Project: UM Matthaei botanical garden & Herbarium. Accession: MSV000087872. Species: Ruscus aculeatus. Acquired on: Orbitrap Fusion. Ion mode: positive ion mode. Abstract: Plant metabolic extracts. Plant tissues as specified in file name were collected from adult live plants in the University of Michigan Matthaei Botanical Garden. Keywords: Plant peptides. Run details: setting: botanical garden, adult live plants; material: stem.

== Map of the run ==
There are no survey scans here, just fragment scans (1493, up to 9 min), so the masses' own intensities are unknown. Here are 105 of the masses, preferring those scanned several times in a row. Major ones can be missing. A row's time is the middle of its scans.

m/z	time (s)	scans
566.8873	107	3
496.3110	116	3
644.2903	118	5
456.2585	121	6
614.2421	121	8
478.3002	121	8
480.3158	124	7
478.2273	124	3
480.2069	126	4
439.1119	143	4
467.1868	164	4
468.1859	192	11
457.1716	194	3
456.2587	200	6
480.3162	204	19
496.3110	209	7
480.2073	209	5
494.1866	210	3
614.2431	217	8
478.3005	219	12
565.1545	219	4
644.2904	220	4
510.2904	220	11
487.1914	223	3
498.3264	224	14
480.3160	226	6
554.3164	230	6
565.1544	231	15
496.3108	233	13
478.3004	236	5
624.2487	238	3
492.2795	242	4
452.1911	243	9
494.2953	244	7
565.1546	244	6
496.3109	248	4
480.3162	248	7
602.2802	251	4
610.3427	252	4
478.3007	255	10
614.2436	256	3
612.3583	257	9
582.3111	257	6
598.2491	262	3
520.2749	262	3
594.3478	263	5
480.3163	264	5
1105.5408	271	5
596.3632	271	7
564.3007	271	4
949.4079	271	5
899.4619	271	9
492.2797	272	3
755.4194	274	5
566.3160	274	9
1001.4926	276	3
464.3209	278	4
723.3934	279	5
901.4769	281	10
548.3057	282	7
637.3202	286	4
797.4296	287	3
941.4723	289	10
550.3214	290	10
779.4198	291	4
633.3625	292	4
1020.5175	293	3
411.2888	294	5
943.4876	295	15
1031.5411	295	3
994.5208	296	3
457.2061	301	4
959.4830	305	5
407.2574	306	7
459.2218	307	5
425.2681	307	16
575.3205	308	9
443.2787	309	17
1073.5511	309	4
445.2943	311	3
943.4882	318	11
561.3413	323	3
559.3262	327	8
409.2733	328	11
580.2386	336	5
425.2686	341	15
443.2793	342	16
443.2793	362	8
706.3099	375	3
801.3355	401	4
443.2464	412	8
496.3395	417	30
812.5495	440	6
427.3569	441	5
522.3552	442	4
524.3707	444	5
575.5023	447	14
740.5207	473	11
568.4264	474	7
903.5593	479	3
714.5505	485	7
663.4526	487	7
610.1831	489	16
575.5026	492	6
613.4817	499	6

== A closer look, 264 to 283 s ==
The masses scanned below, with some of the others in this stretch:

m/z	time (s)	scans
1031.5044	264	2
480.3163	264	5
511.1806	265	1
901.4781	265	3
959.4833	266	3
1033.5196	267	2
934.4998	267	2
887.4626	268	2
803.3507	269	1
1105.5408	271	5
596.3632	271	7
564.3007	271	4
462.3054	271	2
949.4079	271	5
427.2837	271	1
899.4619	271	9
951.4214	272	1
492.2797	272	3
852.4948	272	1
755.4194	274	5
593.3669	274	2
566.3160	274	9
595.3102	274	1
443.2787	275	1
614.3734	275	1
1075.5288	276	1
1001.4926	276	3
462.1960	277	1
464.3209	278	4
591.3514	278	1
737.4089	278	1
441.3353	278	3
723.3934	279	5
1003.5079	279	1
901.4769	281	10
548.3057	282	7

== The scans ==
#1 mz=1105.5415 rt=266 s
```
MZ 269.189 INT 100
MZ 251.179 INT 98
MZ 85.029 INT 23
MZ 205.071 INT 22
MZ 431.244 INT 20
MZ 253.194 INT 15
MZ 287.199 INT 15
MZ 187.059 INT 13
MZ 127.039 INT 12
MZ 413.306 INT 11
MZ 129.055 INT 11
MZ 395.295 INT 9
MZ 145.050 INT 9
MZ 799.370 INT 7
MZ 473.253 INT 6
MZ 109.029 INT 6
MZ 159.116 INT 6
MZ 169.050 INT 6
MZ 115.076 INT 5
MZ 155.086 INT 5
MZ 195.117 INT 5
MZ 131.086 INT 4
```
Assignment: The ion is C53H85O24+. (p = 0.99).
Annotated peaks: 85.029 = C4H5O2+; 109.029 = C6H5O2+; 115.076 = C6H11O2+; 129.055 = C6H9O3+; 131.086 = C10H11+; 145.050 = C6H9O4+; 155.086 = C12H11+; 159.116 = C12H15+; 169.050 = C8H9O4+; 187.059 = C8H11O5+; 195.117 = C15H15+; 205.071 = C8H13O6+; 251.179 = C19H23+; 253.194 = C19H25+; 269.189 = C19H25O+; 395.295 = C27H39O2+; 413.306 = C27H41O3+; 431.244 = C25H35O6+; 473.253 = C27H37O7+

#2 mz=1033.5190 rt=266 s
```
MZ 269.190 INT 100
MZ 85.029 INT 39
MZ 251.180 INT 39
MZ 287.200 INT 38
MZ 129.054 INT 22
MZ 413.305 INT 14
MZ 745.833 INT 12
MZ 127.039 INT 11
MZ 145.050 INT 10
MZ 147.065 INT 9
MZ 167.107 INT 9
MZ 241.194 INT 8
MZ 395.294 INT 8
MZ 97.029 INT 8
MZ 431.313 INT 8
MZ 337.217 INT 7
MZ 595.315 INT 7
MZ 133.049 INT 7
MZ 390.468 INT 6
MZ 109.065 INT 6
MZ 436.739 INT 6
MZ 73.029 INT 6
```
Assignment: The ion is C50H81O22+. (p = 1.00). Class: Steroids and steroid derivatives.
Annotated peaks: 73.029 = C3H5O2+; 85.029 = C4H5O2+; 97.029 = C5H5O2+; 109.065 = C7H9O+; 129.054 = C6H9O3+; 133.049 = C5H9O4+; 145.050 = C6H9O4+; 147.065 = C6H11O4+; 167.107 = C10H15O2+; 251.180 = C19H23+; 269.190 = C19H25O+; 287.200 = C19H27O2+; 337.217 = C23H29O2+; 395.294 = C27H39O2+; 413.305 = C27H41O3+; 595.315 = C24H51O16+

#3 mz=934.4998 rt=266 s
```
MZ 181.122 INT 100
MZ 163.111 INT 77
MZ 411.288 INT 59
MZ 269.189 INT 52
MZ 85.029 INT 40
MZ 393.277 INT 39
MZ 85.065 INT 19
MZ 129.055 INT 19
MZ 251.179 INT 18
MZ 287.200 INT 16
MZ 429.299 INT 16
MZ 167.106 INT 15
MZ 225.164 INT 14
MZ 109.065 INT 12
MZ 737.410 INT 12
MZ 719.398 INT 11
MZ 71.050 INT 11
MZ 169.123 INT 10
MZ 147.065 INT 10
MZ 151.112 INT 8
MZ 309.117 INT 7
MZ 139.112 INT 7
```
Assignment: Ion C45H76NO19+, likely [M+NH4]+ of C45H72O19; structure open. (p = 0.97).
Annotated peaks: 71.050 = C4H7O+; 85.029 = C4H5O2+; 85.065 = C5H9O+; 109.065 = C7H9O+; 129.055 = C6H9O3+; 139.112 = C9H15O+; 147.065 = C6H11O4+; 151.112 = C10H15O+; 163.111 = C11H15O+; 167.106 = C10H15O2+; 169.123 = C10H17O2+; 181.122 = C11H17O2+; 225.164 = C17H21+; 251.179 = C19H23+; 269.189 = C19H25O+; 287.200 = C19H27O2+; 309.117 = C12H21O9+; 393.277 = C27H37O2+; 411.288 = C27H39O3+; 429.299 = C27H41O4+; 737.410 = C39H61O13+

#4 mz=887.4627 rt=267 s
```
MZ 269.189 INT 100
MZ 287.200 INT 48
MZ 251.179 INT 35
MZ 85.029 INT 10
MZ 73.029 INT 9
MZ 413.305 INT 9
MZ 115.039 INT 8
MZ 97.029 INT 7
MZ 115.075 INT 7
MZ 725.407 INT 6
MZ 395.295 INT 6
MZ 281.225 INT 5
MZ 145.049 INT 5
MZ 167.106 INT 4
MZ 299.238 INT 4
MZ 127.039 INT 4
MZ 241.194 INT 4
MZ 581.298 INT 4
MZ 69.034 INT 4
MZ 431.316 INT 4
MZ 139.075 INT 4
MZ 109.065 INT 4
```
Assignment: Ion C44H71O18+, likely [M+H]+ of C44H70O18; structure open. (p = 0.89). Class: Steroids and steroid derivatives.
Annotated peaks: 73.029 = C3H5O2+; 85.029 = C4H5O2+; 97.029 = C5H5O2+; 115.039 = C5H7O3+; 115.075 = C6H11O2+; 145.049 = C6H9O4+; 167.106 = C10H15O2+; 241.194 = C18H25+; 251.179 = C19H23+; 269.189 = C19H25O+; 281.225 = C21H29+; 287.200 = C19H27O2+; 299.238 = C21H31O+; 395.295 = C27H39O2+; 413.305 = C27H41O3+; 725.407 = C38H61O13+

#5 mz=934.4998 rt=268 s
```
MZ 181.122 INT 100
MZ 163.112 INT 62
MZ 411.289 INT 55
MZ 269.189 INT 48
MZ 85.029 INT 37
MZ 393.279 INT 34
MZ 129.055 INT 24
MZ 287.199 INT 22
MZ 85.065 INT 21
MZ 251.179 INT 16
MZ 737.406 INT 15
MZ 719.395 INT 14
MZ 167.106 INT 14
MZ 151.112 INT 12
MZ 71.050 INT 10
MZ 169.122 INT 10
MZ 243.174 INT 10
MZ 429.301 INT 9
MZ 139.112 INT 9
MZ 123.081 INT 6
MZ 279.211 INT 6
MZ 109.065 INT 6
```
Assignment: Ion C45H76NO19+, likely [M+NH4]+ of C45H72O19; structure open. (p = 0.98). Class: Steroids and steroid derivatives.
Annotated peaks: 71.050 = C4H7O+; 85.029 = C4H5O2+; 85.065 = C5H9O+; 109.065 = C7H9O+; 123.081 = C8H11O+; 129.055 = C6H9O3+; 139.112 = C9H15O+; 151.112 = C10H15O+; 163.112 = C11H15O+; 167.106 = C10H15O2+; 169.122 = C10H17O2+; 181.122 = C11H17O2+; 243.174 = C17H23O+; 251.179 = C19H23+; 269.189 = C19H25O+; 279.211 = C21H27+; 287.199 = C19H27O2+; 393.279 = C27H37O2+; 411.289 = C27H39O3+; 429.301 = C27H41O4+

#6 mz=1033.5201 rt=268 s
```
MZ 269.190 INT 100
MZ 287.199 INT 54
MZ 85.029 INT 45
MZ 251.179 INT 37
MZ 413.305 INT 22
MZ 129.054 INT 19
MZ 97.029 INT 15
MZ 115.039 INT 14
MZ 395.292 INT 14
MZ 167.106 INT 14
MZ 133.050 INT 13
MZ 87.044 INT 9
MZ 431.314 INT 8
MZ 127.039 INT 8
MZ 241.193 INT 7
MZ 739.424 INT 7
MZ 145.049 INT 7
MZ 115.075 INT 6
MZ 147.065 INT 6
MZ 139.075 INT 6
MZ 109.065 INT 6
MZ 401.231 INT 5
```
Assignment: The ion is C50H81O22+. (p = 1.00). Class: Steroids and steroid derivatives.
Annotated peaks: 85.029 = C4H5O2+; 87.044 = C4H7O2+; 97.029 = C5H5O2+; 109.065 = C7H9O+; 115.039 = C5H7O3+; 115.075 = C6H11O2+; 129.054 = C6H9O3+; 133.050 = C5H9O4+; 139.075 = C8H11O2+; 145.049 = C6H9O4+; 147.065 = C6H11O4+; 167.106 = C10H15O2+; 251.179 = C19H23+; 269.190 = C19H25O+; 287.199 = C19H27O2+; 401.231 = C24H33O5+; 413.305 = C27H41O3+; 431.314 = C27H43O4+; 739.424 = C39H63O13+

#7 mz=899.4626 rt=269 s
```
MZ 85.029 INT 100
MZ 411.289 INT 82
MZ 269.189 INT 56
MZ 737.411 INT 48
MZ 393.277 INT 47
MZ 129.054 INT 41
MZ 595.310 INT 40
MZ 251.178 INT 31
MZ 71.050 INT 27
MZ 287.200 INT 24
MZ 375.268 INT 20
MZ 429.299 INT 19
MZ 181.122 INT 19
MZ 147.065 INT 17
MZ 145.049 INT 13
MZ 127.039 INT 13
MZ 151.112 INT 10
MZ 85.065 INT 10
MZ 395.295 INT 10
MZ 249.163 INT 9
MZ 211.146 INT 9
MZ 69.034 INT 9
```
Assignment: The ion is C45H71O18+. (p = 1.00).
Annotated peaks: 69.034 = C4H5O+; 71.050 = C4H7O+; 85.029 = C4H5O2+; 85.065 = C5H9O+; 129.054 = C6H9O3+; 145.049 = C6H9O4+; 147.065 = C6H11O4+; 151.112 = C10H15O+; 181.122 = C11H17O2+; 249.163 = C19H21+; 251.178 = C19H23+; 269.189 = C19H25O+; 287.200 = C19H27O2+; 375.268 = C27H35O+; 393.277 = C27H37O2+; 395.295 = C27H39O2+; 411.289 = C27H39O3+; 429.299 = C27H41O4+; 595.310 = C31H47O11+; 737.411 = C39H61O13+

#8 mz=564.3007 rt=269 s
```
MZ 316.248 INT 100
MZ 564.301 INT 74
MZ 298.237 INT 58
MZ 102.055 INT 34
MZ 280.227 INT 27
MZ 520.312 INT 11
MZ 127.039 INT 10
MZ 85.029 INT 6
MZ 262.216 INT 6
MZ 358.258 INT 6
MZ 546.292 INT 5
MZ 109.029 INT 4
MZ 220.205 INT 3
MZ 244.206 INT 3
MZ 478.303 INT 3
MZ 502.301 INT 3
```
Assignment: Ion C26H46NO12+, likely [M+H]+ of C26H45NO12; structure open. (p = 0.82).
Annotated peaks: 85.029 = C4H5O2+; 102.055 = C4H8NO2+; 109.029 = C6H5O2+; 262.216 = C17H28NO+; 280.227 = C17H30NO2+; 298.237 = C17H32NO3+; 316.248 = C17H34NO4+; 358.258 = C19H36NO5+; 520.312 = C25H46NO10+ (CO2 lost); 546.292 = C26H44NO11+ (H2O lost); 564.301 = C26H46NO12+ precursor

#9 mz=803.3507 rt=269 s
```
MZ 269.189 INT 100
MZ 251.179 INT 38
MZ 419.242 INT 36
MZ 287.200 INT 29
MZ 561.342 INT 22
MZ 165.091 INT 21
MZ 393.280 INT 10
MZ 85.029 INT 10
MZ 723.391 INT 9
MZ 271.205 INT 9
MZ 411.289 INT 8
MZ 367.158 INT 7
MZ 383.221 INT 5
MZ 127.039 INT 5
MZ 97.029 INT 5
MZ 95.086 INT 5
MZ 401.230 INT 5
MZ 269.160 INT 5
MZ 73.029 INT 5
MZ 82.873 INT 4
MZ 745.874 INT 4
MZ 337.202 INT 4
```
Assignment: Ion formula probably C38H59O16S+. (p = 0.78).
Annotated peaks: 73.029 = C3H5O2+; 85.029 = C4H5O2+; 95.086 = C7H11+; 97.029 = C5H5O2+; 165.091 = C10H13O2+; 251.179 = C19H23+; 269.189 = C19H25O+; 271.205 = C19H27O+; 287.200 = C19H27O2+; 367.158 = C19H27O5S+; 383.221 = C24H31O4+; 401.230 = C28H33S+; 411.289 = C27H39O3+; 419.242 = C24H35O6+; 561.342 = C32H49O8+

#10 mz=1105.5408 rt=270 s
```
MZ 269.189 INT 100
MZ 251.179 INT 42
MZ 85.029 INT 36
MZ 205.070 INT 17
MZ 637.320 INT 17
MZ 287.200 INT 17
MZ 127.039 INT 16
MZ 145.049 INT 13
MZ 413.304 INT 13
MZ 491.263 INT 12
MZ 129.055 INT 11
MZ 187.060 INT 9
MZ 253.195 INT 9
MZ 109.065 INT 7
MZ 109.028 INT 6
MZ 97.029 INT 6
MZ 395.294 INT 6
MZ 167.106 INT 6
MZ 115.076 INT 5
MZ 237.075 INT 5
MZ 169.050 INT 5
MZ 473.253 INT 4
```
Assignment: The ion is C53H85O24+. (p = 0.99). Class: Steroids and steroid derivatives.
Annotated peaks: 85.029 = C4H5O2+; 97.029 = C5H5O2+; 109.028 = C6H5O2+; 109.065 = C7H9O+; 115.076 = C6H11O2+; 129.055 = C6H9O3+; 145.049 = C6H9O4+; 167.106 = C10H15O2+; 169.050 = C8H9O4+; 187.060 = C8H11O5+; 205.070 = C8H13O6+; 237.075 = C12H13O5+; 251.179 = C19H23+; 253.195 = C19H25+; 269.189 = C19H25O+; 287.200 = C19H27O2+; 395.294 = C27H39O2+; 413.304 = C27H41O3+; 473.253 = C27H37O7+; 491.263 = C27H39O8+; 637.320 = C33H49O12+

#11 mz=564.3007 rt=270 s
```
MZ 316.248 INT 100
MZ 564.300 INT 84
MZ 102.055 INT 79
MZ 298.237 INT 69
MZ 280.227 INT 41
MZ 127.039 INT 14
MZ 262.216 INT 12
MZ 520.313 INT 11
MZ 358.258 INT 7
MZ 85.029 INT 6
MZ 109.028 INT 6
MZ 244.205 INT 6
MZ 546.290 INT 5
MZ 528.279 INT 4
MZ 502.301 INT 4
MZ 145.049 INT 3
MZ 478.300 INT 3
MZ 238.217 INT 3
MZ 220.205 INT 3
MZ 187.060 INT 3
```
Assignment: Ion C26H46NO12+, likely [M+H]+ of C26H45NO12; structure open. (p = 0.82).
Annotated peaks: 85.029 = C4H5O2+; 102.055 = C4H8NO2+; 109.028 = C6H5O2+; 244.205 = C17H26N+; 262.216 = C17H28NO+; 280.227 = C17H30NO2+; 298.237 = C17H32NO3+; 316.248 = C17H34NO4+; 358.258 = C19H36NO5+; 520.313 = C25H46NO10+ (CO2 lost); 546.290 = C26H44NO11+ (H2O lost); 564.300 = C26H46NO12+ precursor

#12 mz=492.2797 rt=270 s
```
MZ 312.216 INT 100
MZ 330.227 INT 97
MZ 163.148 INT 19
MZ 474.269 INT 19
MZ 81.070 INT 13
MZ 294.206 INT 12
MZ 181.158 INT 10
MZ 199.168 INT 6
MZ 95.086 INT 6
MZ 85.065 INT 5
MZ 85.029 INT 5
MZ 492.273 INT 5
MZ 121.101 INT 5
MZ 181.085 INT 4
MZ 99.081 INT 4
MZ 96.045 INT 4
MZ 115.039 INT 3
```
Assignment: The ion is C23H42NO10+. (p = 0.99).
Annotated peaks: 81.070 = C6H9+; 85.029 = C4H5O2+; 85.065 = C5H9O+; 95.086 = C7H11+; 121.101 = C9H13+; 163.148 = C12H19+; 181.085 = C10H13O3+; 181.158 = C12H21O+; 199.168 = C12H23O2+; 294.206 = C17H28NO3+; 312.216 = C17H30NO4+; 330.227 = C17H32NO5+; 474.269 = C23H40NO9+ (H2O lost)

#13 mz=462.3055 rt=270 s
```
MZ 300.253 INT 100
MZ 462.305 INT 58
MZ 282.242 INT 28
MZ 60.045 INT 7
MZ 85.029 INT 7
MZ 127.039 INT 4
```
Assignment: Ion formula probably C23H44NO8+. (p = 0.81).
Annotated peaks: 60.045 = C2H6NO+; 85.029 = C4H5O2+; 282.242 = C17H32NO2+; 300.253 = C17H34NO3+; 462.305 = C23H44NO8+ precursor

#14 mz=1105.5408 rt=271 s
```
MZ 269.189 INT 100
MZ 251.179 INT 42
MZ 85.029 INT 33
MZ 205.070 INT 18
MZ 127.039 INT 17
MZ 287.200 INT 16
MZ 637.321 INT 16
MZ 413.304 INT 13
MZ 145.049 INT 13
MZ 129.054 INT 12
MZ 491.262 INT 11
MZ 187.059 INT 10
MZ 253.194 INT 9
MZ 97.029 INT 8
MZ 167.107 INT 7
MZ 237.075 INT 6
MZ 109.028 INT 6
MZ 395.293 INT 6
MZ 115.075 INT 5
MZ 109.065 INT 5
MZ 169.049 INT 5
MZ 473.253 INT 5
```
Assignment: The ion is C53H85O24+. (p = 0.99). Class: Steroids and steroid derivatives.
Annotated peaks: 85.029 = C4H5O2+; 97.029 = C5H5O2+; 109.028 = C6H5O2+; 109.065 = C7H9O+; 115.075 = C6H11O2+; 129.054 = C6H9O3+; 145.049 = C6H9O4+; 167.107 = C10H15O2+; 169.049 = C8H9O4+; 187.059 = C8H11O5+; 205.070 = C8H13O6+; 237.075 = C12H13O5+; 251.179 = C19H23+; 253.194 = C19H25+; 269.189 = C19H25O+; 287.200 = C19H27O2+; 395.293 = C27H39O2+; 413.304 = C27H41O3+; 473.253 = C27H37O7+; 491.262 = C27H39O8+; 637.321 = C33H49O12+

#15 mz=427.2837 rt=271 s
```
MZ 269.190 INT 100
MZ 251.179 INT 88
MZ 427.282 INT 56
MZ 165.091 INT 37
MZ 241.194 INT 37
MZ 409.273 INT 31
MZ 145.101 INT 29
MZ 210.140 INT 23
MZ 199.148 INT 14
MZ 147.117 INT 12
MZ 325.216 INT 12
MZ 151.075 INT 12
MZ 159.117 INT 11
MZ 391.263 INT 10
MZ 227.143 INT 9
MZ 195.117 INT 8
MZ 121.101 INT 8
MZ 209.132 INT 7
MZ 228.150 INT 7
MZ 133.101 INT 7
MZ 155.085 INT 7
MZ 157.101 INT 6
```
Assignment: The ion is C27H39O4+. (p = 0.99).
Annotated peaks: 121.101 = C9H13+; 133.101 = C10H13+; 145.101 = C11H13+; 147.117 = C11H15+; 151.075 = C9H11O2+; 155.085 = C12H11+; 157.101 = C12H13+; 159.117 = C12H15+; 165.091 = C10H13O2+; 195.117 = C15H15+; 199.148 = C15H19+; 209.132 = C16H17+; 210.140 = C16H18+•; 227.143 = C16H19O+; 241.194 = C18H25+; 251.179 = C19H23+; 269.190 = C19H25O+; 325.216 = C22H29O2+; 391.263 = C27H35O2+ (2 H2O lost); 409.273 = C27H37O3+ (H2O lost); 427.282 = C27H39O4+ precursor

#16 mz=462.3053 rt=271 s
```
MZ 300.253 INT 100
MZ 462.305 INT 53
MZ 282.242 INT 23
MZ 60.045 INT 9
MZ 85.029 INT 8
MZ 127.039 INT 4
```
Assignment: Ion formula probably C23H44NO8+. (p = 0.81).
Annotated peaks: 60.045 = C2H6NO+; 85.029 = C4H5O2+; 282.242 = C17H32NO2+; 300.253 = C17H34NO3+; 462.305 = C23H44NO8+ precursor

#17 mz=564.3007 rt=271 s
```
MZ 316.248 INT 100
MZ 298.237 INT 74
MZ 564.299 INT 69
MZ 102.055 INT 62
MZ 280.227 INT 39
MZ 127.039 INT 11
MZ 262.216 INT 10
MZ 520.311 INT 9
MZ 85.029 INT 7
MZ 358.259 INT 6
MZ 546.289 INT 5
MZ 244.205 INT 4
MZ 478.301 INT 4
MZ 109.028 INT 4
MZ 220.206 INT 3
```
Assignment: Ion C26H46NO12+, likely [M+H]+ of C26H45NO12; structure open. (p = 0.82).
Annotated peaks: 85.029 = C4H5O2+; 102.055 = C4H8NO2+; 262.216 = C17H28NO+; 280.227 = C17H30NO2+; 298.237 = C17H32NO3+; 316.248 = C17H34NO4+; 358.259 = C19H36NO5+; 520.311 = C25H46NO10+ (CO2 lost); 546.289 = C26H44NO11+ (H2O lost); 564.299 = C26H46NO12+ precursor

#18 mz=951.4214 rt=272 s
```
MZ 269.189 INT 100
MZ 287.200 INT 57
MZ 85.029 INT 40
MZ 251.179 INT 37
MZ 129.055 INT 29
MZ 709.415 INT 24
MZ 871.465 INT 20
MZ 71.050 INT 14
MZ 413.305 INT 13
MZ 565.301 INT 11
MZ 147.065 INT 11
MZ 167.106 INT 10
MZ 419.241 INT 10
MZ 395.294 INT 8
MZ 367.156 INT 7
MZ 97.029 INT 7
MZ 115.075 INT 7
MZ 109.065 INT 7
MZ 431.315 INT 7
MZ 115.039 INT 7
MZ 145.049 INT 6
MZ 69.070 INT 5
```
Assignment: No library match. No confident formula. Losses from the precursor: SO3 to 871.465. By mass alone: 145.049 C6H9O4+, 129.055 C6H9O3+, 115.075 C6H11O2+, 115.039 C5H7O3+, 109.065 C7H9O+, 97.029 C5H5O2+, 85.029 C4H5O2+, 71.050 C4H7O+, 69.070 C5H9+.

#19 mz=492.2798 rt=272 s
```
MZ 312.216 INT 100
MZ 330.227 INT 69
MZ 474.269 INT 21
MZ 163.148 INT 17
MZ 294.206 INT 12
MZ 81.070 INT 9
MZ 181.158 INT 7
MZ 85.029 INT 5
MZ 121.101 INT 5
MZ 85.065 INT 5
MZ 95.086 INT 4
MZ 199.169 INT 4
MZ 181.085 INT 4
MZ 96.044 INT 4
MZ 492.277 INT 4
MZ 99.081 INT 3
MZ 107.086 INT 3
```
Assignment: The ion is C23H42NO10+. (p = 0.99).
Annotated peaks: 81.070 = C6H9+; 85.029 = C4H5O2+; 85.065 = C5H9O+; 95.086 = C7H11+; 121.101 = C9H13+; 163.148 = C12H19+; 181.085 = C10H13O3+; 181.158 = C12H21O+; 199.169 = C12H23O2+; 294.206 = C17H28NO3+; 312.216 = C17H30NO4+; 330.227 = C17H32NO5+; 474.269 = C23H40NO9+ (H2O lost); 492.277 = C23H42NO10+ precursor

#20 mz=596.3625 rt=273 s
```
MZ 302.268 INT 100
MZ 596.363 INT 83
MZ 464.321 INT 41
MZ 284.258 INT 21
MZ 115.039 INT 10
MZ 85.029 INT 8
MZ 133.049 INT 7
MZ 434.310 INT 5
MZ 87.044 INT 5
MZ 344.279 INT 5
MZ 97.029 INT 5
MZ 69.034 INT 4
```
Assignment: Ion formula probably C28H54NO12+. (p = 0.58).
Annotated peaks: 85.029 = C4H5O2+; 87.044 = C4H7O2+; 97.029 = C5H5O2+; 115.039 = C5H7O3+; 133.049 = C5H9O4+; 284.258 = C17H34NO2+; 302.268 = C17H36NO3+; 344.279 = C19H38NO4+; 434.310 = C22H44NO7+; 464.321 = C23H46NO8+; 596.363 = C28H54NO12+ precursor

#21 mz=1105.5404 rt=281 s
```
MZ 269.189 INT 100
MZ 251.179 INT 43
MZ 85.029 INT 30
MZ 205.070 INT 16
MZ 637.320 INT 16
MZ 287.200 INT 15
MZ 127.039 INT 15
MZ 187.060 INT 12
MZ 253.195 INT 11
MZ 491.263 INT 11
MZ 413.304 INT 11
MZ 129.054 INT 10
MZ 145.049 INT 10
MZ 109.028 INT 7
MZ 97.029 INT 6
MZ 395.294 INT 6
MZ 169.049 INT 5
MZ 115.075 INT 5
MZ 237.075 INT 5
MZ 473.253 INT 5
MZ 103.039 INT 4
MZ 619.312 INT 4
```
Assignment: The ion is C53H85O24+. (p = 0.99). Class: Steroids and steroid derivatives.
Annotated peaks: 85.029 = C4H5O2+; 97.029 = C5H5O2+; 103.039 = C4H7O3+; 109.028 = C6H5O2+; 115.075 = C6H11O2+; 129.054 = C6H9O3+; 145.049 = C6H9O4+; 169.049 = C8H9O4+; 187.060 = C8H11O5+; 205.070 = C8H13O6+; 237.075 = C12H13O5+; 251.179 = C19H23+; 253.195 = C19H25+; 269.189 = C19H25O+; 287.200 = C19H27O2+; 395.294 = C27H39O2+; 413.304 = C27H41O3+; 473.253 = C27H37O7+; 491.263 = C27H39O8+; 619.312 = C33H47O11+; 637.320 = C33H49O12+

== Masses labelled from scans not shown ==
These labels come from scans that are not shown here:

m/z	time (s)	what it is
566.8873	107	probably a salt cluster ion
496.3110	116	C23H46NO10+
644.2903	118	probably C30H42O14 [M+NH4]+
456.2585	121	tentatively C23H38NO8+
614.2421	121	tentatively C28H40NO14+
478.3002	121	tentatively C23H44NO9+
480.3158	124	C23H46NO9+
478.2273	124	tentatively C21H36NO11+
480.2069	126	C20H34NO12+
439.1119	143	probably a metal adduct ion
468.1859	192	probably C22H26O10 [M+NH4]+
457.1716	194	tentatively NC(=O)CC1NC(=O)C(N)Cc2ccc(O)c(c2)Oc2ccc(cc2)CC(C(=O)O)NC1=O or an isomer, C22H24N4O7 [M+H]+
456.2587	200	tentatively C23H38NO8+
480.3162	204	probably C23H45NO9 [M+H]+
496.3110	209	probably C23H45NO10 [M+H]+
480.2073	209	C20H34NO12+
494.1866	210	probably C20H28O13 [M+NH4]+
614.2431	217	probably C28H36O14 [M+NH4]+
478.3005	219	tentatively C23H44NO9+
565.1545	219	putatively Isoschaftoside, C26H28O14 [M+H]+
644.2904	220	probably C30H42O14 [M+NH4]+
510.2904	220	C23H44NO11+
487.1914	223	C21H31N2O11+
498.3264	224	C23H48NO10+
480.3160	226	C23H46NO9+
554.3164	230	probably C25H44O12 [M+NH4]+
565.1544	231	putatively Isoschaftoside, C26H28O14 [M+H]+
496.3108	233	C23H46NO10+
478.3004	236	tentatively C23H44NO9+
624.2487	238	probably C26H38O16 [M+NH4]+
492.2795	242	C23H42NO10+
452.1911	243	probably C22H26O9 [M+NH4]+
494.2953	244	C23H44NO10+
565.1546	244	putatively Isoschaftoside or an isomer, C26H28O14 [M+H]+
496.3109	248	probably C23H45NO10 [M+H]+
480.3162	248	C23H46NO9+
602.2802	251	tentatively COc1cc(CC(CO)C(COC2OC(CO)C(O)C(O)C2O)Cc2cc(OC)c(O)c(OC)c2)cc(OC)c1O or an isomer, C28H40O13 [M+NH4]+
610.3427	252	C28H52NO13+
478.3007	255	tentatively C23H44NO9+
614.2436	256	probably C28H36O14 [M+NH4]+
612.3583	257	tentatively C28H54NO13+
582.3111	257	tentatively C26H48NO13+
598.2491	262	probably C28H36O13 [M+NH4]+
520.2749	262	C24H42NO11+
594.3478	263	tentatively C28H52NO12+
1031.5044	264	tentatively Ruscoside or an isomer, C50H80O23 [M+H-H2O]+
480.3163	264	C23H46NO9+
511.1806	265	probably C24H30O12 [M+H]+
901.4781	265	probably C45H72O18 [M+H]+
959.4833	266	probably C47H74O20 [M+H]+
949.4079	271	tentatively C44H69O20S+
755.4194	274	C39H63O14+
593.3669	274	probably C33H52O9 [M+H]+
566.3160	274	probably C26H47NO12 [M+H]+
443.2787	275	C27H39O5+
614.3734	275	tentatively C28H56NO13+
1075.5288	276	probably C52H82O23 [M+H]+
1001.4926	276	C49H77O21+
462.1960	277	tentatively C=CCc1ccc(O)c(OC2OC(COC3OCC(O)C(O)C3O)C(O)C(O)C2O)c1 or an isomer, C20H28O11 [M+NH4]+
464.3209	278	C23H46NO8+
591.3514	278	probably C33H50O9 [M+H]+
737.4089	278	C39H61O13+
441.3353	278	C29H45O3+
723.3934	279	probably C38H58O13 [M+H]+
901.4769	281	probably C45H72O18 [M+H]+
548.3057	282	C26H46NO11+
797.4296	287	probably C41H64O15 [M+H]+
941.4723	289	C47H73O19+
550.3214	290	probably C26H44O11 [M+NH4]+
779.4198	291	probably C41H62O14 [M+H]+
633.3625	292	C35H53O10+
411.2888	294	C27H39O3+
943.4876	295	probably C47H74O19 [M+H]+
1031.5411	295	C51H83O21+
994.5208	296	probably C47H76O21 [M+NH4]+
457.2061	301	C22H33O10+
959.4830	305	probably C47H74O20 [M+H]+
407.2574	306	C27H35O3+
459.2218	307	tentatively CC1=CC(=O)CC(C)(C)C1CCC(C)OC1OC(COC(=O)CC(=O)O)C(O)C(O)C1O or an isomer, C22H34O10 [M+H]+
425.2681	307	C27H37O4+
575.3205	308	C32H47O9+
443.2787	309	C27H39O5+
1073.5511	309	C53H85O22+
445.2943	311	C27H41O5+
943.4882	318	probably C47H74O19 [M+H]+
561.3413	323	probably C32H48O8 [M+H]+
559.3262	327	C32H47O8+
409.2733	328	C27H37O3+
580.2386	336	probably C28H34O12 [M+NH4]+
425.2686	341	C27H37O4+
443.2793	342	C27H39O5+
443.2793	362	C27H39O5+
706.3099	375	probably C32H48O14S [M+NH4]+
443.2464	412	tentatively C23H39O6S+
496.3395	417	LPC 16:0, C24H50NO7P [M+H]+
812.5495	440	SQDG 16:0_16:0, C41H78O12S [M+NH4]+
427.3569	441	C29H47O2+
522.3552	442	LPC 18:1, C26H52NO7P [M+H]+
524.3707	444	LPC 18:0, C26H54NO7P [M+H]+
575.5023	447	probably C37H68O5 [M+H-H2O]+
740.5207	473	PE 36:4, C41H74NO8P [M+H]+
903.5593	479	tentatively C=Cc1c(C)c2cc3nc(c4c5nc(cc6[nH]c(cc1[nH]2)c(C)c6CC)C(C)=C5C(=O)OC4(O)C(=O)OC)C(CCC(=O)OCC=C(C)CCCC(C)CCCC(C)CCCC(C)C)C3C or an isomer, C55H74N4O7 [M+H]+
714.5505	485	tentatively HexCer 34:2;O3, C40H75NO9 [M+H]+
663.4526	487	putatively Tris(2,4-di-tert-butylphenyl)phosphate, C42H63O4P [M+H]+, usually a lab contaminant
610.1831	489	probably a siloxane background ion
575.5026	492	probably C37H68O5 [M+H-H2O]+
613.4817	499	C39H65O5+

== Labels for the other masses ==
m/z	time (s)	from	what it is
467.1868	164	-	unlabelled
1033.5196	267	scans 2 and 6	C50H81O22+
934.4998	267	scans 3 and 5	probably C45H72O19 [M+NH4]+
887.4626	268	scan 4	probably C44H70O18 [M+H]+
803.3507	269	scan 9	tentatively C38H59O16S+
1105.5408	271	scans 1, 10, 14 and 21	C53H85O24+
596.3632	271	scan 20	tentatively C28H54NO12+
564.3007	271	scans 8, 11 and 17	probably C26H45NO12 [M+H]+
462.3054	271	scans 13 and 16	tentatively C23H44NO8+
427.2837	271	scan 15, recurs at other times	C27H39O4+ (perhaps background, or a peak's tail)
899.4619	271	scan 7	C45H71O18+
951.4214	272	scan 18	unlabelled
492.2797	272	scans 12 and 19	C23H42NO10+
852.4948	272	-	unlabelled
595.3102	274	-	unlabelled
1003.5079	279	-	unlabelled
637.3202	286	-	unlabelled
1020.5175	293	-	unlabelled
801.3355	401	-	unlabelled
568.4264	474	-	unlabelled